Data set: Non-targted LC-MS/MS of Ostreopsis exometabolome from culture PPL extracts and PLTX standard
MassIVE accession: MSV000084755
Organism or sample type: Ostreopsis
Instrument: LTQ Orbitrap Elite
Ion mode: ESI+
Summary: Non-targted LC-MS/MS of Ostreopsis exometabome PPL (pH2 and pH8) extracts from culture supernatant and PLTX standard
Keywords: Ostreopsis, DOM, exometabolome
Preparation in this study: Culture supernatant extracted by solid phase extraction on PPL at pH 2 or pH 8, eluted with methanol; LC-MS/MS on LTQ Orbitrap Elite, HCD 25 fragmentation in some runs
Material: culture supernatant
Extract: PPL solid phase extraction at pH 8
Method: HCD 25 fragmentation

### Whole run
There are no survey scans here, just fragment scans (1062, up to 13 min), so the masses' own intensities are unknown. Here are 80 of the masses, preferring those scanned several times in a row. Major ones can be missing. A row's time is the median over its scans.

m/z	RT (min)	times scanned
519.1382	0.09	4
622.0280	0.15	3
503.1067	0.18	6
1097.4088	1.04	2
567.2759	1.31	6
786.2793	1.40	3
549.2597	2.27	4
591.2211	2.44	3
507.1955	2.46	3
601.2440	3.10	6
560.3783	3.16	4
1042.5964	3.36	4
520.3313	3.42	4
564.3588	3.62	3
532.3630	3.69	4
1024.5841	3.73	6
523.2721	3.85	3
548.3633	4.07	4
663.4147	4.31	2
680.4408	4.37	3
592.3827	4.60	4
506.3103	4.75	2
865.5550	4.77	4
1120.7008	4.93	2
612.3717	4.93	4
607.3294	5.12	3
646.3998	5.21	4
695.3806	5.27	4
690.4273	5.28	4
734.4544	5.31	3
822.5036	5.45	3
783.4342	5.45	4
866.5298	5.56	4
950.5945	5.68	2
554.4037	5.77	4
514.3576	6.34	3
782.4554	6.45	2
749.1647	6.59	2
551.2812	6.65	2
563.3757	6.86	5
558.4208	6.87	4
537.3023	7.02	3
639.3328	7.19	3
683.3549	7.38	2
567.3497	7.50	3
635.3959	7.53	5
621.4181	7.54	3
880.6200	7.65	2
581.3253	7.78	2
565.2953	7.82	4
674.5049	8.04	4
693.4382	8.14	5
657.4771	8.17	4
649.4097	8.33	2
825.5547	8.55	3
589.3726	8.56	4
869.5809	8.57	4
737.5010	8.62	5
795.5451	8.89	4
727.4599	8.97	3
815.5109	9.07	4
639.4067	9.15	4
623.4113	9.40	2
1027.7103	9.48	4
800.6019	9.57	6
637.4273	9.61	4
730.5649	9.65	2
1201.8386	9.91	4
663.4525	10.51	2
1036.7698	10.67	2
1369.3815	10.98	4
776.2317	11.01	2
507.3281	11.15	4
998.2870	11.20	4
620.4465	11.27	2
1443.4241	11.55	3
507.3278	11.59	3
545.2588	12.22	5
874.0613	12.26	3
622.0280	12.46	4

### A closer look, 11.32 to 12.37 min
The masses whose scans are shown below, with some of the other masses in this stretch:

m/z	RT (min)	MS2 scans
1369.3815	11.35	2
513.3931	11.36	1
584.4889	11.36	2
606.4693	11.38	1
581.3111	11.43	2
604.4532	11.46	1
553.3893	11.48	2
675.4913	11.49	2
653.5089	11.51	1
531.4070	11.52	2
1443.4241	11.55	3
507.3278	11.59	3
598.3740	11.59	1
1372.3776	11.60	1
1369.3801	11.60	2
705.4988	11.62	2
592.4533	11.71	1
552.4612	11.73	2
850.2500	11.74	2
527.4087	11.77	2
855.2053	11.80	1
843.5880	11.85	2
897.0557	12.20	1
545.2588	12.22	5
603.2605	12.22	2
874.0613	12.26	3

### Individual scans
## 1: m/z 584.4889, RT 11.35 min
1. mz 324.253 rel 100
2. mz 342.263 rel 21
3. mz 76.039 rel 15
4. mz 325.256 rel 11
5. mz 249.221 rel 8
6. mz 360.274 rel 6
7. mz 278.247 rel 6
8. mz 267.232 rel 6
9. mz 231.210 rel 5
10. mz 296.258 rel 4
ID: C34H66NO6+; most likely C34H65NO6 as [M+H]+. No structure assigned. Likely class: Carboxylic acids and derivatives.
Peaks: m/z 360.274 C19H38NO5+; m/z 342.263 C19H36NO4+; m/z 324.253 C19H34NO3+; m/z 296.258 C18H34NO2+; m/z 278.247 C18H32NO+; m/z 267.232 C17H31O2+; m/z 249.221 C17H29O+; m/z 231.210 C17H27+; m/z 76.039 C2H6NO2+

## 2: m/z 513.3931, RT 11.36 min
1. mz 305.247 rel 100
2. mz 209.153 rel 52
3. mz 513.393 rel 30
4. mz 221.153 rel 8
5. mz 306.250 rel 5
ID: C33H53O4+ fits the precursor's mass; [M+H]+ of C33H52O4. Structure not assigned.
Peaks: m/z 513.393 C33H53O4+ (precursor); m/z 305.247 C20H33O2+; m/z 221.153 C14H21O2+; m/z 209.153 C13H21O2+

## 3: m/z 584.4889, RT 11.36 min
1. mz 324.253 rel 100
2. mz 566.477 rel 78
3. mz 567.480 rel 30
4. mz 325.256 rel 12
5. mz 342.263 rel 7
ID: C34H66NO6+; most likely C34H65NO6 as [M+H]+. No structure assigned.
Peaks: m/z 566.477 C34H64NO5+ (H2O lost); m/z 342.263 C19H36NO4+; m/z 324.253 C19H34NO3+

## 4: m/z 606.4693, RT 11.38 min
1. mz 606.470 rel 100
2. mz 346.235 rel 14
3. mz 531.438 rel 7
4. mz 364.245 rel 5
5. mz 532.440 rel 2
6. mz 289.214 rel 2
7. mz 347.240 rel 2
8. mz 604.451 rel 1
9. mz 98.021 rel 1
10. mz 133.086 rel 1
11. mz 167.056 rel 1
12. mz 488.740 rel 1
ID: Elutes with scan 1, and together they fit one molecule, C34H65NO6, as [M+H]+ there and [M+Na]+ here. That would make the ion C34H65NNaO6+.
Peaks: m/z 606.470 C34H65NNaO6+ (precursor); m/z 531.438 C32H60NaO4+ (C2H5NO2 lost); m/z 364.245 C19H35NNaO4+; m/z 346.235 C19H33NNaO3+; m/z 289.214 C17H30NaO2+; m/z 167.056 C5H11O6+; m/z 98.021 C2H5NNaO2+

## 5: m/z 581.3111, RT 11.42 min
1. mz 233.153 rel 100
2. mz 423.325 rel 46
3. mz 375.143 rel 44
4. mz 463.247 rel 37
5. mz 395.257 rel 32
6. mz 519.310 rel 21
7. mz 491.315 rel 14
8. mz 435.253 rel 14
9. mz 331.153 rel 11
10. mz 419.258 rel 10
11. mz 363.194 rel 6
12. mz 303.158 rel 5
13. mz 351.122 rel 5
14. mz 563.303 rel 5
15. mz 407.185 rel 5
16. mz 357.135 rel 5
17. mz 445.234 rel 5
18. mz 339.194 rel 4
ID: Ion formula probably C34H45O8+.
Peaks: m/z 519.310 C33H43O5+ (CH2O3 lost); m/z 491.315 C32H43O4+ (C2H2O4 lost); m/z 463.247 C29H35O5+; m/z 435.253 C28H35O4+; m/z 419.258 C28H35O3+; m/z 407.185 C25H27O5+; m/z 395.257 C26H35O3+; m/z 375.143 C20H23O7+; m/z 363.194 C24H27O3+; m/z 351.122 C21H19O5+; m/z 339.194 C22H27O3+; m/z 331.153 C19H23O5+; m/z 303.158 C18H23O4+; m/z 233.153 C15H21O2+

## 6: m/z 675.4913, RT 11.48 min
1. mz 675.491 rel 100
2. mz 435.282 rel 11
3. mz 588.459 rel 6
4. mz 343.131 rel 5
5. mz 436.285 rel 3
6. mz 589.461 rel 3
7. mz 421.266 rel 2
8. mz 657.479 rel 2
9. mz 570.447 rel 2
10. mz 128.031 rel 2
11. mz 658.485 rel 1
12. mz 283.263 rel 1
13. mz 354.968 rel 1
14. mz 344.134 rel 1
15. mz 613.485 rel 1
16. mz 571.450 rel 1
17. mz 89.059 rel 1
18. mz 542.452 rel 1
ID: Tentatively CC(C)CCCCCCCC=CCCC(=O)OC(CCCCCCCCCCCC(C)C)CC(=O)NCC(=O)NC(CO)C(=O)O or a related isomer (C37H68N2O7, [M+Na]+).
Peaks: m/z 675.491 C37H68N2NaO7+ (precursor); m/z 658.485 C37H67N2NaO6+•; m/z 657.479 C37H66N2NaO6+ (H2O lost); m/z 570.447 C34H61NNaO4+; m/z 542.452 C33H61NNaO3+; m/z 435.282 C22H40N2NaO5+; m/z 421.266 C21H38N2NaO5+; m/z 283.263 C18H35O2+; m/z 128.031 C3H7NNaO3+
Ranked candidates for C37H68N2O7 [M+Na]+: CC(C)CCCCCCCC=CCCC(=O)OC(CCCCCCCCCCCC(C)C)CC(=O)NCC(=O)NC(CO)C(=O)O (0.38); CCCCCC=CCCCCCCCC(=O)OC(CCCCCCCC)CCCCCCCC(=O)NCC(=O)NC(CO)C(=O)O (0.13); CCCCCC=CCCCCCCCC(=O)OC(CCCCCCC)CCCCCCCCC(=O)NCC(=O)NC(CO)C(=O)O (in silico) (0.03); none of these (0.46)

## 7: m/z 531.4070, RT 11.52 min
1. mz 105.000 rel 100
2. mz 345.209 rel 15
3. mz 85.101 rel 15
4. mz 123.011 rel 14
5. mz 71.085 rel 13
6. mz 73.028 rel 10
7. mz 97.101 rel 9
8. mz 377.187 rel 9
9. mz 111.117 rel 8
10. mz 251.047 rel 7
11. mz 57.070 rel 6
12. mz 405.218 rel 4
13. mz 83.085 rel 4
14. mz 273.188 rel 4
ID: C30H59O5S+; most likely C30H58O5S as [M+H]+. No structure assigned.
Peaks: m/z 345.209 C18H33O4S+; m/z 273.188 C15H29O2S+; m/z 123.011 C3H7O3S+; m/z 111.117 C8H15+; m/z 105.000 C3H5O2S+; m/z 97.101 C7H13+; m/z 85.101 C6H13+; m/z 83.085 C6H11+; m/z 73.028 C3H5O2+; m/z 71.085 C5H11+; m/z 57.070 C4H9+
Ranked candidates for C30H58O5S [M+H]+: Didodecyl 3,3'-sulphinylbispropionate, CCCCCCCCCCCCOC(=O)CC[S+]([O-])CCC(=O)OCCCCCCCCCCCC (0.44); CCCCCCCCCCCCOC(=O)CCSCCC(=O)OCCCCCCC(O)CCCCC (0.04); CCCCCCCCCCCCOC(=O)CCSCC(O)C(=O)OCCCCCCCCCCCC (0.03); CCCCCCCCCCCCOC(=O)CCSCCC(=O)OCCCCCCCCCCCCO (in silico) (0.03); none of these (0.46)

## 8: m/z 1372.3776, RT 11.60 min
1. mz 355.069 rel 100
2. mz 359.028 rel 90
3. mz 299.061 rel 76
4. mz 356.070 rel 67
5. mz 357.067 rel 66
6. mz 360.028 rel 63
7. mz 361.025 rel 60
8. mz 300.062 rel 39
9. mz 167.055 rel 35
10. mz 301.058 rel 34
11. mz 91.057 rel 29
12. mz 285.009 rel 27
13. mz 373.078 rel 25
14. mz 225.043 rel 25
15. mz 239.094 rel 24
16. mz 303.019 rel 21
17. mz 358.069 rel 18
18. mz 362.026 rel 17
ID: Likely siloxane background ion.

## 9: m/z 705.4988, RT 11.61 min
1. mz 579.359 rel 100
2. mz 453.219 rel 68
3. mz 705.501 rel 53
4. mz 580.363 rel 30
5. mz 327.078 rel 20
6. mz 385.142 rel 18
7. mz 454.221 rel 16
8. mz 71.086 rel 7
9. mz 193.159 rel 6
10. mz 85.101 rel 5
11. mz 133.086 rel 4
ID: Ion formula probably C45H70O4P+.
Peaks: m/z 705.501 C45H70O4P+ (precursor); m/z 579.359 C36H52O4P+; m/z 453.219 C27H34O4P+; m/z 327.078 C18H16O4P+; m/z 193.159 C13H21O+; m/z 85.101 C6H13+; m/z 71.086 C5H11+
Ranked candidates for C45H69O4P [M+H]+: tris(4-nonylphenyl) phosphate, CCCCCCCCCc1ccc(OP(=O)(Oc2ccc(CCCCCCCCC)cc2)Oc2ccc(CCCCCCCCC)cc2)cc1 (0.09); tris(2-nonylphenyl) phosphate, CCCCCCCCCc1ccccc1OP(=O)(Oc1ccccc1CCCCCCCCC)Oc1ccccc1CCCCCCCCC (0.08); tris[2-(7-methyloctyl)phenyl] phosphate, CC(C)CCCCCCc1ccccc1OP(=O)(Oc1ccccc1CCCCCCC(C)C)Oc1ccccc1CCCCCCC(C)C (0.04); none of these (0.79)

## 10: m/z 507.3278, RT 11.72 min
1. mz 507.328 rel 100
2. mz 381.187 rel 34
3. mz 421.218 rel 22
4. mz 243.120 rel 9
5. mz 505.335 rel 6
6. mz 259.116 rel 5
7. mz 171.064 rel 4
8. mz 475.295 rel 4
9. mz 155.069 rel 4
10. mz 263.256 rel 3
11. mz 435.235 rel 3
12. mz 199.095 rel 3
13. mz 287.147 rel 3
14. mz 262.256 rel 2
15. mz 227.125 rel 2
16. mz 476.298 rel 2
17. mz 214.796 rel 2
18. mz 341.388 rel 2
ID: C27H48NaO7+; most likely C27H48O7 as [M+Na]+. No structure assigned.
Peaks: m/z 507.328 C27H48NaO7+ (precursor); m/z 435.235 C22H36NaO7+ (C5H12 lost); m/z 421.218 C21H34NaO7+ (C6H14 lost); m/z 381.187 C18H30NaO7+; m/z 287.147 C12H24NaO6+; m/z 259.116 C12H19O6+; m/z 243.120 C10H20NaO5+; m/z 227.125 C10H20NaO4+; m/z 199.095 C10H15O4+; m/z 171.064 C8H11O4+; m/z 155.069 C8H11O3+
Ranked candidates for C27H48O7 [M+Na]+: CCCCCCC(C)(C)c1ccc(OCCOCCOCCOCCOCCOCCO)cc1 (0.19); CCC(C)(CC(C)(C)C)c1ccc(OCCOCCOCCOCCOCCOCCO)cc1 (in silico) (0.04); CCCCCC(C)(CC)c1ccc(OCCOCCOCCOCCOCCOCCO)cc1 (0.03); CCC(C)(C)CC(C)(C)c1ccc(OCCOCCOCCOCCOCCOCCO)cc1 (in silico) (0.03); none of these (0.71)

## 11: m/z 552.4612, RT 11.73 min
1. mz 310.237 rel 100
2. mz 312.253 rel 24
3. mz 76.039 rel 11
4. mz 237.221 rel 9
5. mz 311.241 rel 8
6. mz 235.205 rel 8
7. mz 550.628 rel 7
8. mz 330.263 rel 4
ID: C33H62NO5+; most likely C33H61NO5 as [M+H]+. No structure assigned.
Peaks: m/z 330.263 C18H36NO4+; m/z 312.253 C18H34NO3+; m/z 310.237 C18H32NO3+; m/z 237.221 C16H29O+; m/z 235.205 C16H27O+; m/z 76.039 C2H6NO2+
Ranked candidates for C33H61NO5 [M+H]+: CC(C)CCCCCCCC=CCCC(=O)OC(CCCCCCCCCCC(C)C)CC(=O)NCC(=O)O (0.18); 2-[8-[(Z)-pentadec-9-enoyl]oxyhexadecanoylamino]acetic acid, CCCCCC=CCCCCCCCC(=O)OC(CCCCCCCC)CCCCCCC(=O)NCC(=O)O (0.14); none of these (0.68)

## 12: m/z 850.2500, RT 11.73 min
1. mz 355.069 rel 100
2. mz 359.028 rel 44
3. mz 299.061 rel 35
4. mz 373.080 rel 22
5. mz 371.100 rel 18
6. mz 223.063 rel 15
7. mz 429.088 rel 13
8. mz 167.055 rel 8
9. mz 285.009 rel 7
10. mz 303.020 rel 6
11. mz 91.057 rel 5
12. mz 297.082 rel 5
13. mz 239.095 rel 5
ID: Likely siloxane background ion.

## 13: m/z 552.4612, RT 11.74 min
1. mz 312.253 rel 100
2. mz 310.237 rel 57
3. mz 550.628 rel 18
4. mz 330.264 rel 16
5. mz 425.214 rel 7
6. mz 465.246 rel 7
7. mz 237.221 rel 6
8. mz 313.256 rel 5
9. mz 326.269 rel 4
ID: C33H62NO5+; most likely C33H61NO5 as [M+H]+. No structure assigned.
Peaks: m/z 330.264 C18H36NO4+; m/z 326.269 C19H36NO3+; m/z 312.253 C18H34NO3+; m/z 310.237 C18H32NO3+; m/z 237.221 C16H29O+
Ranked candidates for C33H61NO5 [M+H]+: CC(C)CCCCCCCC=CCCC(=O)OC(CCCCCCCCCCC(C)C)CC(=O)NCC(=O)O (0.18); 2-[8-[(Z)-pentadec-9-enoyl]oxyhexadecanoylamino]acetic acid, CCCCCC=CCCCCCCCC(=O)OC(CCCCCCCC)CCCCCCC(=O)NCC(=O)O (0.14); none of these (0.68)

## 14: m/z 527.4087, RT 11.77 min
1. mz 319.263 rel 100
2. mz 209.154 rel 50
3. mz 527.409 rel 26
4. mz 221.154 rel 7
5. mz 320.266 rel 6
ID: Ion formula probably C34H55O4+.
Peaks: m/z 527.409 C34H55O4+ (precursor); m/z 319.263 C21H35O2+; m/z 221.154 C14H21O2+; m/z 209.154 C13H21O2+

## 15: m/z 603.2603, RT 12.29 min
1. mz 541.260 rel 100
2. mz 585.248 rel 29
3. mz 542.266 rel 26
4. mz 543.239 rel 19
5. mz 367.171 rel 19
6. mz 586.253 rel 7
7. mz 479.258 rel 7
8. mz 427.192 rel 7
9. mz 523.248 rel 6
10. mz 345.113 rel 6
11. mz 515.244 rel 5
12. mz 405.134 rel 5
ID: Losses from the precursor: H2O to 585.248, C2H4O2 to 543.239.

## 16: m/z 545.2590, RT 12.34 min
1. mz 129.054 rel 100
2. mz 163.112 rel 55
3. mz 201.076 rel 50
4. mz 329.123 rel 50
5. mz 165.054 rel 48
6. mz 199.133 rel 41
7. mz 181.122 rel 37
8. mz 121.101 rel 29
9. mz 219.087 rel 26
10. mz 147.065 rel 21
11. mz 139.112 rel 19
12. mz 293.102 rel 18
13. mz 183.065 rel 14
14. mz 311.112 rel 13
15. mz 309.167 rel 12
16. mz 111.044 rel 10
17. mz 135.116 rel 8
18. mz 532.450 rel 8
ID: Ion formula probably C26H41O12+.
Peaks: m/z 329.123 C15H21O8+; m/z 311.112 C15H19O7+; m/z 293.102 C15H17O6+; m/z 201.076 C9H13O5+; m/z 199.133 C11H19O3+; m/z 183.065 C9H11O4+; m/z 181.122 C11H17O2+; m/z 165.054 C9H9O3+; m/z 163.112 C11H15O+; m/z 147.065 C6H11O4+; m/z 139.112 C9H15O+; m/z 135.116 C10H15+; m/z 129.054 C6H9O3+; m/z 121.101 C9H13+; m/z 111.044 C6H7O2+

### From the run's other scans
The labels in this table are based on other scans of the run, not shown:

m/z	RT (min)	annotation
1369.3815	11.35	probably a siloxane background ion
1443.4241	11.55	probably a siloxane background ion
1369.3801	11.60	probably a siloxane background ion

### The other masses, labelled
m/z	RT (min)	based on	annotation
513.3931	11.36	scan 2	probably C33H52O4 [M+H]+
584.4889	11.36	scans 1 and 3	probably C34H65NO6 [M+H]+
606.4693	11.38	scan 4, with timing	probably [M+Na]+ of the molecule that gives 584.4889 (C34H65NO6)
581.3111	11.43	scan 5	tentatively C34H45O8+
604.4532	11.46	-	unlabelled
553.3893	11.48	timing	probably [M+Na]+ of the molecule that gives 531.4070 (C30H58O5S)
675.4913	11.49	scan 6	tentatively CC(C)CCCCCCCC=CCCC(=O)OC(CCCCCCCCCCCC(C)C)CC(=O)NCC(=O)NC(CO)C(=O)O or an isomer, C37H68N2O7 [M+Na]+
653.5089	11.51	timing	probably [M+H]+ of the molecule that gives 675.4913 (C37H68N2O7)
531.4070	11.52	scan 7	probably C30H58O5S [M+H]+
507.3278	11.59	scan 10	probably C27H48O7 [M+Na]+
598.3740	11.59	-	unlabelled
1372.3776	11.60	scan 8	probably a siloxane background ion
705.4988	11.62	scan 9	tentatively C45H70O4P+
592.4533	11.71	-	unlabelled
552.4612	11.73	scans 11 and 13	probably C33H61NO5 [M+H]+
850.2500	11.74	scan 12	probably a siloxane background ion
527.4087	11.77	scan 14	tentatively C34H55O4+
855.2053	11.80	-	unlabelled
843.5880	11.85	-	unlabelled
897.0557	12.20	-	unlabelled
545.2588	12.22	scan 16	tentatively C26H41O12+
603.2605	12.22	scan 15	unlabelled
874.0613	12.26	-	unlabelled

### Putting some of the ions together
- At 11.36 min, 2 masses probably come from one molecule, C34H65NO6: 584.4889 [M+H]+ and 606.4693 [M+Na]+.
- At 11.49 min, 2 masses probably come from one molecule, tentatively CC(C)CCCCCCCC=CCCC(=O)OC(CCCCCCCCCCCC(C)C)CC(=O)NCC(=O)NC(CO)C(=O)O or an isomer (C37H68N2O7): 675.4913 [M+Na]+ and 653.5089 [M+H]+.
- At 11.52 min, 2 masses probably come from one molecule, C30H58O5S: 531.4070 [M+H]+ and 553.3893 [M+Na]+.